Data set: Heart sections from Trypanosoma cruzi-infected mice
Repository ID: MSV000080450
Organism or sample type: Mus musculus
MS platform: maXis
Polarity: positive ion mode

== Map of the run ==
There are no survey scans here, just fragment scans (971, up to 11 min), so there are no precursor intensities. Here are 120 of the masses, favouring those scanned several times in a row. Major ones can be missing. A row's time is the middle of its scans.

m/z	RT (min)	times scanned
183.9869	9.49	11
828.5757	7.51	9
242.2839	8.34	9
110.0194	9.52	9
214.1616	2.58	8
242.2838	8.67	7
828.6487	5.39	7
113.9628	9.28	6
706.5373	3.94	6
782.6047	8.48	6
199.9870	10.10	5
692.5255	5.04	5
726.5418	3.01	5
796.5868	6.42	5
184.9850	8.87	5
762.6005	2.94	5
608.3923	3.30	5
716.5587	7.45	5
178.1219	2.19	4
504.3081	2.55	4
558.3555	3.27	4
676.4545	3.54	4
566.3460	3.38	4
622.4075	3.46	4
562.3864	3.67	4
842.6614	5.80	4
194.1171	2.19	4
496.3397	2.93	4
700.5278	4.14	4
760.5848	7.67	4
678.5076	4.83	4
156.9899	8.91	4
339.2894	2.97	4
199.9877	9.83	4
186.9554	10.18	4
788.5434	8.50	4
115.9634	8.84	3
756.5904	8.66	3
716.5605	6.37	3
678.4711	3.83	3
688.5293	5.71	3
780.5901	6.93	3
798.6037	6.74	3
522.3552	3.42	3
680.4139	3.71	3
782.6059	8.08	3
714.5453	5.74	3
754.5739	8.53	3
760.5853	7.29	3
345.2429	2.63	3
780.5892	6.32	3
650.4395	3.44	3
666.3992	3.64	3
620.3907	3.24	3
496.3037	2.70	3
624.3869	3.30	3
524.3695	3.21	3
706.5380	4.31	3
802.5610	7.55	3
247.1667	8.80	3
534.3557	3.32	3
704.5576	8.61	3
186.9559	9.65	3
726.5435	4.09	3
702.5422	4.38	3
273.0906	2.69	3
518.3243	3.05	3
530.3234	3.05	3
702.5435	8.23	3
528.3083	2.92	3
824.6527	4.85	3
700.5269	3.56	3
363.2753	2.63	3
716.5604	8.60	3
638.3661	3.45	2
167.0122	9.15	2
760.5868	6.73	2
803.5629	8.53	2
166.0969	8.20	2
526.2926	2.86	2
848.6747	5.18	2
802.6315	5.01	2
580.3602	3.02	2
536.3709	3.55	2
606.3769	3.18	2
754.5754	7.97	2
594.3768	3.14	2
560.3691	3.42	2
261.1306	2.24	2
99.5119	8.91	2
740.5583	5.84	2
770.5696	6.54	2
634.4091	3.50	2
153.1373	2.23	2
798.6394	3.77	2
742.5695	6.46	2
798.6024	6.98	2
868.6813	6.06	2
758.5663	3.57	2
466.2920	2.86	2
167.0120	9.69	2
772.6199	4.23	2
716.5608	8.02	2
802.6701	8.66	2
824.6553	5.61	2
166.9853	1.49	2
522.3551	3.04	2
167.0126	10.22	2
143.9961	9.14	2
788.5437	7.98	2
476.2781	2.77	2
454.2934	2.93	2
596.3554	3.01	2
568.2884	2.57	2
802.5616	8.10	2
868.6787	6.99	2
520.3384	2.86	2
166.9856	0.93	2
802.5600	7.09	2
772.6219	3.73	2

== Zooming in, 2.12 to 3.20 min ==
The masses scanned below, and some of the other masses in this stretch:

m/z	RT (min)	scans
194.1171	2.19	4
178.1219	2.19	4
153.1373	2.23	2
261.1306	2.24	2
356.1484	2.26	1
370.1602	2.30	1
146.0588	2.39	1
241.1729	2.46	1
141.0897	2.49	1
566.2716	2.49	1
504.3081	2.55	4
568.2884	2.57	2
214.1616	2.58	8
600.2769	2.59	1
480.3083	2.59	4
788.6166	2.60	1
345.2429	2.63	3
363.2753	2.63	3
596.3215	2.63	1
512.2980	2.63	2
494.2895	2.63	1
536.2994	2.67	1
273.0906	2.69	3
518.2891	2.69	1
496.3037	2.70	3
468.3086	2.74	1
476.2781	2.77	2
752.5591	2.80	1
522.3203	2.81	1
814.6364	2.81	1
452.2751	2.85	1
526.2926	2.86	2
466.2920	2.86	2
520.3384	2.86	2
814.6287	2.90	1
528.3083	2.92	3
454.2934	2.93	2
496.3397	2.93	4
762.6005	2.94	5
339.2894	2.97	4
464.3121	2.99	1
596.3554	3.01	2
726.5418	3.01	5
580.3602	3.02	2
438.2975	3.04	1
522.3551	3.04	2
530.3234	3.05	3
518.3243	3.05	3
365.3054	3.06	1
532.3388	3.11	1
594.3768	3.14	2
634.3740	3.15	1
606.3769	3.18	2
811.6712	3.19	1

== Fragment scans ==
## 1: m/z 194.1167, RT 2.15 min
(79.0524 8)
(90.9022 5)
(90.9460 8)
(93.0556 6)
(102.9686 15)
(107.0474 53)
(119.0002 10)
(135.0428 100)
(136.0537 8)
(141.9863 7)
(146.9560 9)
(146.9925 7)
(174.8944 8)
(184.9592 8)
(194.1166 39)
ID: Ion formula C11H16NO2+; adduct and structure open. A better scan would help confirm this. Confidence 0.97.

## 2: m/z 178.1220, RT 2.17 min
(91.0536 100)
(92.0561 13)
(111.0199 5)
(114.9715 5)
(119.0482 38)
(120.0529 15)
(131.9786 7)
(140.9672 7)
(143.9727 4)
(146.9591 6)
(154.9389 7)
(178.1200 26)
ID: Ion formula C11H16NO+; adduct and structure open. A better scan would help confirm this. Confidence 0.97.

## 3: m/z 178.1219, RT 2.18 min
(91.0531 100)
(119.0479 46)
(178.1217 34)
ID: Ion formula C11H16NO+; adduct and structure open. Confidence 0.99.
Ranked candidates for C11H16NO [M]+: (2-formylphenyl)methyl-trimethylazanium, C[N+](C)(C)Cc1ccccc1C=O, p=0.38 | (4-formylphenyl)methyl-trimethylazanium, C[N+](C)(C)Cc1ccc(C=O)cc1, p=0.25 | trimethyl-(2-oxo-1-phenylethyl)azanium, C[N+](C)(C)C(C=O)c1ccccc1, p=0.05 | trimethyl(phenacyl)azanium, C[N+](C)(C)CC(=O)c1ccccc1, p=0.05 | other, p=0.27

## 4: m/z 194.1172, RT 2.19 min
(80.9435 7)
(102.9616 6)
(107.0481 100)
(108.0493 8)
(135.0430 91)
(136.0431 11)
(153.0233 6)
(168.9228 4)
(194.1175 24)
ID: Ion formula C11H16NO2+; adduct and structure open. A better scan would help confirm this. Confidence 0.97.

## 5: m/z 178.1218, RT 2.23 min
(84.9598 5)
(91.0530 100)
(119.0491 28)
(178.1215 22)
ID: Ion formula C11H16NO+; adduct and structure open. A better scan would help confirm this. Confidence 0.98.
Ranked candidates for C11H16NO [M]+: (2-formylphenyl)methyl-trimethylazanium, C[N+](C)(C)Cc1ccccc1C=O, p=0.18 | trimethyl(phenacyl)azanium, C[N+](C)(C)CC(=O)c1ccccc1, p=0.16 | trimethyl-(4-methylbenzoyl)azanium, Cc1ccc(C(=O)[N+](C)(C)C)cc1, p=0.10 | other, p=0.56

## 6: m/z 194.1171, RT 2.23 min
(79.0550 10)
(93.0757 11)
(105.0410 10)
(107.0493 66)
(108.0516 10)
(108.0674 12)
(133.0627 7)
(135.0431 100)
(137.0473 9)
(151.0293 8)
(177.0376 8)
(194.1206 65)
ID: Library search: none. Formula candidates: C11H16NO2+ 0.66. If right, neutral C11H15NO2, [M+H]+. Precursor loses C3H9N to 135.0431. Small ions: 107.0493 C7H7O+.

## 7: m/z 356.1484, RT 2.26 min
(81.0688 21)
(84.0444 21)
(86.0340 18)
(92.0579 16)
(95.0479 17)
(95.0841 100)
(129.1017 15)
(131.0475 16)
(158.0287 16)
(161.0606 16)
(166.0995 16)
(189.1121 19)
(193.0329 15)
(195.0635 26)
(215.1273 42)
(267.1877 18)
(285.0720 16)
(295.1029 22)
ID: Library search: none. Formula: undetermined. Precursor loses C2H8NO4P to 215.1273. Small ions: 84.0444 C4H6NO+, 81.0688 C6H9+.

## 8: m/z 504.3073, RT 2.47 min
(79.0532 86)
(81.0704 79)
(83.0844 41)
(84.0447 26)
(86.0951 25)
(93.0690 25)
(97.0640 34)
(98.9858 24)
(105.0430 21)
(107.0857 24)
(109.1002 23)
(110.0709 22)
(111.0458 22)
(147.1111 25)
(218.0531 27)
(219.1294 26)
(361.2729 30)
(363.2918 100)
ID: Best ion formula, uncertain: C25H47NO7P+. Confidence 0.58.

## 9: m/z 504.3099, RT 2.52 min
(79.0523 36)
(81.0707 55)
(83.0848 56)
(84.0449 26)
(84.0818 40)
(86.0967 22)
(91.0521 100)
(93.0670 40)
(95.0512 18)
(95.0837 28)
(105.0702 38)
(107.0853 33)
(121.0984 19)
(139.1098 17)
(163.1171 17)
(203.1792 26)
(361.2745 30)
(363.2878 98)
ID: LPE 20:3, C25H46NO7P, [M+H]+; lysophosphatidylethanolamine by its class-specific fragments.

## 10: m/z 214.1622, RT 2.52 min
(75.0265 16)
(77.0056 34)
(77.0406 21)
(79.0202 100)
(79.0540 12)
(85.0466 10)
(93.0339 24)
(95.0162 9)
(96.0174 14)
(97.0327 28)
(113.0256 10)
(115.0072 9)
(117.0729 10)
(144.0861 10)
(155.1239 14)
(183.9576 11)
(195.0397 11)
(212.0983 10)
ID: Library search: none. Formula: undetermined.

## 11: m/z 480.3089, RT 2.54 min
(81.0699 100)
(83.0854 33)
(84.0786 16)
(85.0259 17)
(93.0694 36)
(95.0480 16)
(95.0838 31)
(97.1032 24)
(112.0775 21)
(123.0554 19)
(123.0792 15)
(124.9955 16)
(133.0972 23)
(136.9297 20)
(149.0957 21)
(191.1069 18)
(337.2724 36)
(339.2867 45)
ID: Fragments are those of a lysophosphatidylethanolamine. Mass fits LPE 18:1, C23H46NO7P, as [M+H]+.

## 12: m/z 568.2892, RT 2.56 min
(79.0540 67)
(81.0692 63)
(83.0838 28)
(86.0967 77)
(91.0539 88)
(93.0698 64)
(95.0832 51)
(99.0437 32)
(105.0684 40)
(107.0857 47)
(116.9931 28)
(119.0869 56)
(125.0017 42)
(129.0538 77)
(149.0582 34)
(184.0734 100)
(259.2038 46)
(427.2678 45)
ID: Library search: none. Formula: undetermined. Precursor loses C2H8NO4P to 427.2678. Small ions: 93.0698 C7H9+, 91.0539 C7H7+, 86.0967 C5H12N+, 81.0692 C6H9+, 79.0540 C6H7+.

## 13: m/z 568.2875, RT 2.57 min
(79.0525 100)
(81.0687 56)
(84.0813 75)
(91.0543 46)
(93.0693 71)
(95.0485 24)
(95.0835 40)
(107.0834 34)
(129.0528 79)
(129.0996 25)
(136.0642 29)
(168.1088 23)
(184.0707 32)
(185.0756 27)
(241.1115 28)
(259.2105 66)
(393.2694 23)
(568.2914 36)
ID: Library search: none. Formula: undetermined. Small ions: 93.0693 C7H9+, 91.0543 C7H7+, 84.0813 C5H10N+.

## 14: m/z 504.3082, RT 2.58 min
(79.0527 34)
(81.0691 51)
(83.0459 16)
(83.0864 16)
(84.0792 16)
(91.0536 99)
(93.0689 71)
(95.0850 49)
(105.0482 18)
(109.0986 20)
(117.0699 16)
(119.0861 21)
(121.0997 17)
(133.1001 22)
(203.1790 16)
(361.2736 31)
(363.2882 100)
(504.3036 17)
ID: Level 3: LPE 20:3 | C25H46NO7P | [M+H]+.

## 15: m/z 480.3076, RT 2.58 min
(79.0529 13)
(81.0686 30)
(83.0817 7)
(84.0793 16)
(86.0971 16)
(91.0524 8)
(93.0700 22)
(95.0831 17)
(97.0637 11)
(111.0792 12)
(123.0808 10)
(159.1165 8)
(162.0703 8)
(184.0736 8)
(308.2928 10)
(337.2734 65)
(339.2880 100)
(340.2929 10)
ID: Best ion formula, uncertain: C23H47NO7P+. Confidence 0.84.

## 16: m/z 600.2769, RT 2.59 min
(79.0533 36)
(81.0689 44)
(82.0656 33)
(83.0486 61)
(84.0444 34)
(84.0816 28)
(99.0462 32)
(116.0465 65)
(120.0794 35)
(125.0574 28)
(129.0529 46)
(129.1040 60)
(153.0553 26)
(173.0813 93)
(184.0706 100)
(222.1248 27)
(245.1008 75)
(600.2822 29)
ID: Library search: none. Formula: undetermined. Small ions: 84.0444 C4H6NO+, 82.0656 C5H8N+, 81.0689 C6H9+, 79.0533 C6H7+.

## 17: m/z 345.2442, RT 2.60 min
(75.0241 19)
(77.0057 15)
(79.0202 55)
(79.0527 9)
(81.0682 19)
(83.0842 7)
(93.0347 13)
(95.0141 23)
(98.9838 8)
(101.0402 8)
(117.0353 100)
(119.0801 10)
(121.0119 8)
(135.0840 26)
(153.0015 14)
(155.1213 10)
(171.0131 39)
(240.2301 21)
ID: Best ion formula, uncertain: C22H33O3+. A better scan would help confirm this. Much of the strong signal is not assigned to this ion.

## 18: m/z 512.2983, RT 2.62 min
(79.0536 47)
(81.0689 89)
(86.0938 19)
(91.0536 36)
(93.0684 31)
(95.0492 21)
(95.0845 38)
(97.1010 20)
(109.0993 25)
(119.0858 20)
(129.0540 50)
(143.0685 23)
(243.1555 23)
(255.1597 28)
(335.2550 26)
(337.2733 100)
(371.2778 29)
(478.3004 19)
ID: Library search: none. Formula candidates: C23H47NO9P+ 0.39; C30H42NO6+ 0.32. Precursor loses C2H8NO4P to 371.2778. Small ions: 95.0845 C7H11+, 95.0492 C6H7O+, 91.0536 C7H7+, 81.0689 C6H9+, 79.0536 C6H7+.

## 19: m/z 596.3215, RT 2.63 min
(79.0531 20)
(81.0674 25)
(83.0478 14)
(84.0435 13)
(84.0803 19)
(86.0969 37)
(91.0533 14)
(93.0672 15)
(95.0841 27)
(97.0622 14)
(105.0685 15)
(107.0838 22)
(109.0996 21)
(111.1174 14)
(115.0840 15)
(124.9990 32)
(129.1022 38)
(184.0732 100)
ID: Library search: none. Formula: undetermined. Small ions: 129.1022 C6H13N2O+, 91.0533 C7H7+, 86.0969 C5H12N+, 84.0803 C5H10N+, 84.0435 C4H6NO+.

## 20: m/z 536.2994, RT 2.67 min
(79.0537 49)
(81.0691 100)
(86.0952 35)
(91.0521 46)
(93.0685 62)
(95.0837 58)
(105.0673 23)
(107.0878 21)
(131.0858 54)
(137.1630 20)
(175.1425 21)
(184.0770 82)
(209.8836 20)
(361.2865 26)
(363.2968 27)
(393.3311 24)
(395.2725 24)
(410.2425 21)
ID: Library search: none. Formula candidates: C27H47NNaO6S+ 0.09. Small ions: 131.0858 C10H11+, 86.0952 C5H12N+, 81.0691 C6H9+, 79.0537 C6H7+.

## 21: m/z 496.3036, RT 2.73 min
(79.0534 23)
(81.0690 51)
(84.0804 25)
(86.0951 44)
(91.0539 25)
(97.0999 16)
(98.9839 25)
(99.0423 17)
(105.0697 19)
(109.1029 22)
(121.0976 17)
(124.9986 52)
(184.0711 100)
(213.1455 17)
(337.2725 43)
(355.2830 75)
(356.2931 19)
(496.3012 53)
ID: Best ion formula, uncertain: C23H47NO8P+. Confidence 0.58.

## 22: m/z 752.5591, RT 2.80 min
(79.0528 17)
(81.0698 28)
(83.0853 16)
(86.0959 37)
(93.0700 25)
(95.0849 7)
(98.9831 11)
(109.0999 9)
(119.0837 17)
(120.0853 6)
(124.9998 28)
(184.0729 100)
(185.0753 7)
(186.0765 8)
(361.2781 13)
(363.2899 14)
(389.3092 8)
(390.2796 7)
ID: Best ion formula, uncertain: C43H79NO7P+. Confidence 0.88.

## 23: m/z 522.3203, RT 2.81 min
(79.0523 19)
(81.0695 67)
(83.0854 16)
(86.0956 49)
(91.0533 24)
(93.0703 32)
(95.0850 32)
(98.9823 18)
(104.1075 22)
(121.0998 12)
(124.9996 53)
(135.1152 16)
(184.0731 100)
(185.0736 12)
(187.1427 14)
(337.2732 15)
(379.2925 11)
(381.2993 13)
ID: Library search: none. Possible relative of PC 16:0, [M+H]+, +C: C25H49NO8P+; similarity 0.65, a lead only. Formula: undetermined. Precursor loses C2H8NO4P to 381.2993. Small ions: 95.0850 C7H11+, 93.0703 C7H9+, 91.0533 C7H7+, 86.0956 C5H12N+, 81.0695 C6H9+.

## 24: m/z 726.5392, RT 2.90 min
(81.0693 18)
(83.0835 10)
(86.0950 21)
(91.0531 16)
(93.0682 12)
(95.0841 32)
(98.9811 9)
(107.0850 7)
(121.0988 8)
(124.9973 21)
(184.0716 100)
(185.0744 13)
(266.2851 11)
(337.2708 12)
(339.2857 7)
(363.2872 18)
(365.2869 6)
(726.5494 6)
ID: Best ion formula, uncertain: C41H77NO7P+. A better scan would help confirm this. Confidence 0.74.

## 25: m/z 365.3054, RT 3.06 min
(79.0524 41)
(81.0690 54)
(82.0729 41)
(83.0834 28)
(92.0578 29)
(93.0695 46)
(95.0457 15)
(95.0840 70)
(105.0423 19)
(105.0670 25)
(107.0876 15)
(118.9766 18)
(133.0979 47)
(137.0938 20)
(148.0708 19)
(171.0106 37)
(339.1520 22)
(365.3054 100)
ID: Ion formula C23H41O3+; adduct and structure open. Much of the strong signal is not assigned to this ion.

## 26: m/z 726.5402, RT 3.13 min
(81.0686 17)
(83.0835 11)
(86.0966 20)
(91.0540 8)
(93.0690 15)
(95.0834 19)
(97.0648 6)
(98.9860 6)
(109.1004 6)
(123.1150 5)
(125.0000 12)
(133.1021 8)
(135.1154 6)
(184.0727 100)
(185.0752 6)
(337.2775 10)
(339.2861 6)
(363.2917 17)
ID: Best ion formula, uncertain: C41H77NO7P+. A better scan would help confirm this. Confidence 0.73.

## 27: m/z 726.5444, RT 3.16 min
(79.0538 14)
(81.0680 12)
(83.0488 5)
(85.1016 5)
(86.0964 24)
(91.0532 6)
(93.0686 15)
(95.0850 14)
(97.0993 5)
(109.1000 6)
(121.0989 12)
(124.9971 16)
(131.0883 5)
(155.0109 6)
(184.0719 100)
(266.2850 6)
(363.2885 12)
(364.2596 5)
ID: Best ion formula, uncertain: C41H77NO7P+. Confidence 0.75.

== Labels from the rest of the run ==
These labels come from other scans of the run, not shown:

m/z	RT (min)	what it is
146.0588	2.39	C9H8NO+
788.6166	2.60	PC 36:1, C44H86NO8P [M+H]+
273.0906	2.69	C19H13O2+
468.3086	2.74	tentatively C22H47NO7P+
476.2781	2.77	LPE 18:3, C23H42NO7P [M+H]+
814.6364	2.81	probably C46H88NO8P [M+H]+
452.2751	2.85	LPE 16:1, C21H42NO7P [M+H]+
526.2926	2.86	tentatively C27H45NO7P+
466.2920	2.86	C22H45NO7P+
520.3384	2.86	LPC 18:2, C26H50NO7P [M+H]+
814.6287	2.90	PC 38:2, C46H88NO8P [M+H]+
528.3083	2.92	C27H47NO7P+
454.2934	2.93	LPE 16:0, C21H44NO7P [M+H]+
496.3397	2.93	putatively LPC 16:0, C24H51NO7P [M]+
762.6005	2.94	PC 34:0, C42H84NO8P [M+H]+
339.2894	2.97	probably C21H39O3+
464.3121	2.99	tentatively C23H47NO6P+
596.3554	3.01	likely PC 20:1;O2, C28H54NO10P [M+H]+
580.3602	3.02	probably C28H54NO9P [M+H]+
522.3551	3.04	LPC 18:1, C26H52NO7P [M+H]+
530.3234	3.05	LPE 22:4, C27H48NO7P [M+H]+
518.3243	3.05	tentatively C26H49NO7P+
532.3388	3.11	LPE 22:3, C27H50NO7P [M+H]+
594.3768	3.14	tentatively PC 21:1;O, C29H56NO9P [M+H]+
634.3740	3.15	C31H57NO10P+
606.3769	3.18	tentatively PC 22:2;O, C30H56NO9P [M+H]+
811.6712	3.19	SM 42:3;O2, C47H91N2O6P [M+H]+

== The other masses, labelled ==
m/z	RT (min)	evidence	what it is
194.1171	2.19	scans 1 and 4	probably C11H16NO2+
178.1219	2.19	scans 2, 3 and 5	probably C11H16NO+
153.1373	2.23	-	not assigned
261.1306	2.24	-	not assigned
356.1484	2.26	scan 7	not assigned
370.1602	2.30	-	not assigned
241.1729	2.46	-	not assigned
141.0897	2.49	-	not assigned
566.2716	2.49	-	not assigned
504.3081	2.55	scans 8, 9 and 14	LPE 20:3, C25H46NO7P [M+H]+
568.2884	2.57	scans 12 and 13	not assigned
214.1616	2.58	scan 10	not assigned
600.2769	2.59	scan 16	not assigned
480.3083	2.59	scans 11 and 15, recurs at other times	LPE 18:1, C23H46NO7P [M+H]+ (perhaps background, or a peak's tail)
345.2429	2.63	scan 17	tentatively C22H33O3+ (the spectrum may be mixed)
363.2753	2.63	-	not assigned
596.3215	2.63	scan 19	not assigned
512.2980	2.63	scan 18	not assigned
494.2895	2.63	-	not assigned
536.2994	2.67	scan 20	not assigned
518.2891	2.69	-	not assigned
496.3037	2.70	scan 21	tentatively C23H47NO8P+
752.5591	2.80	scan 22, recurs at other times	tentatively C43H79NO7P+ (perhaps background, or a peak's tail)
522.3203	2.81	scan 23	not assigned
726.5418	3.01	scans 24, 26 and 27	tentatively C41H77NO7P+
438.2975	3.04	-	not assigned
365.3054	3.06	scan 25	probably C23H41O3+ (the spectrum may be mixed)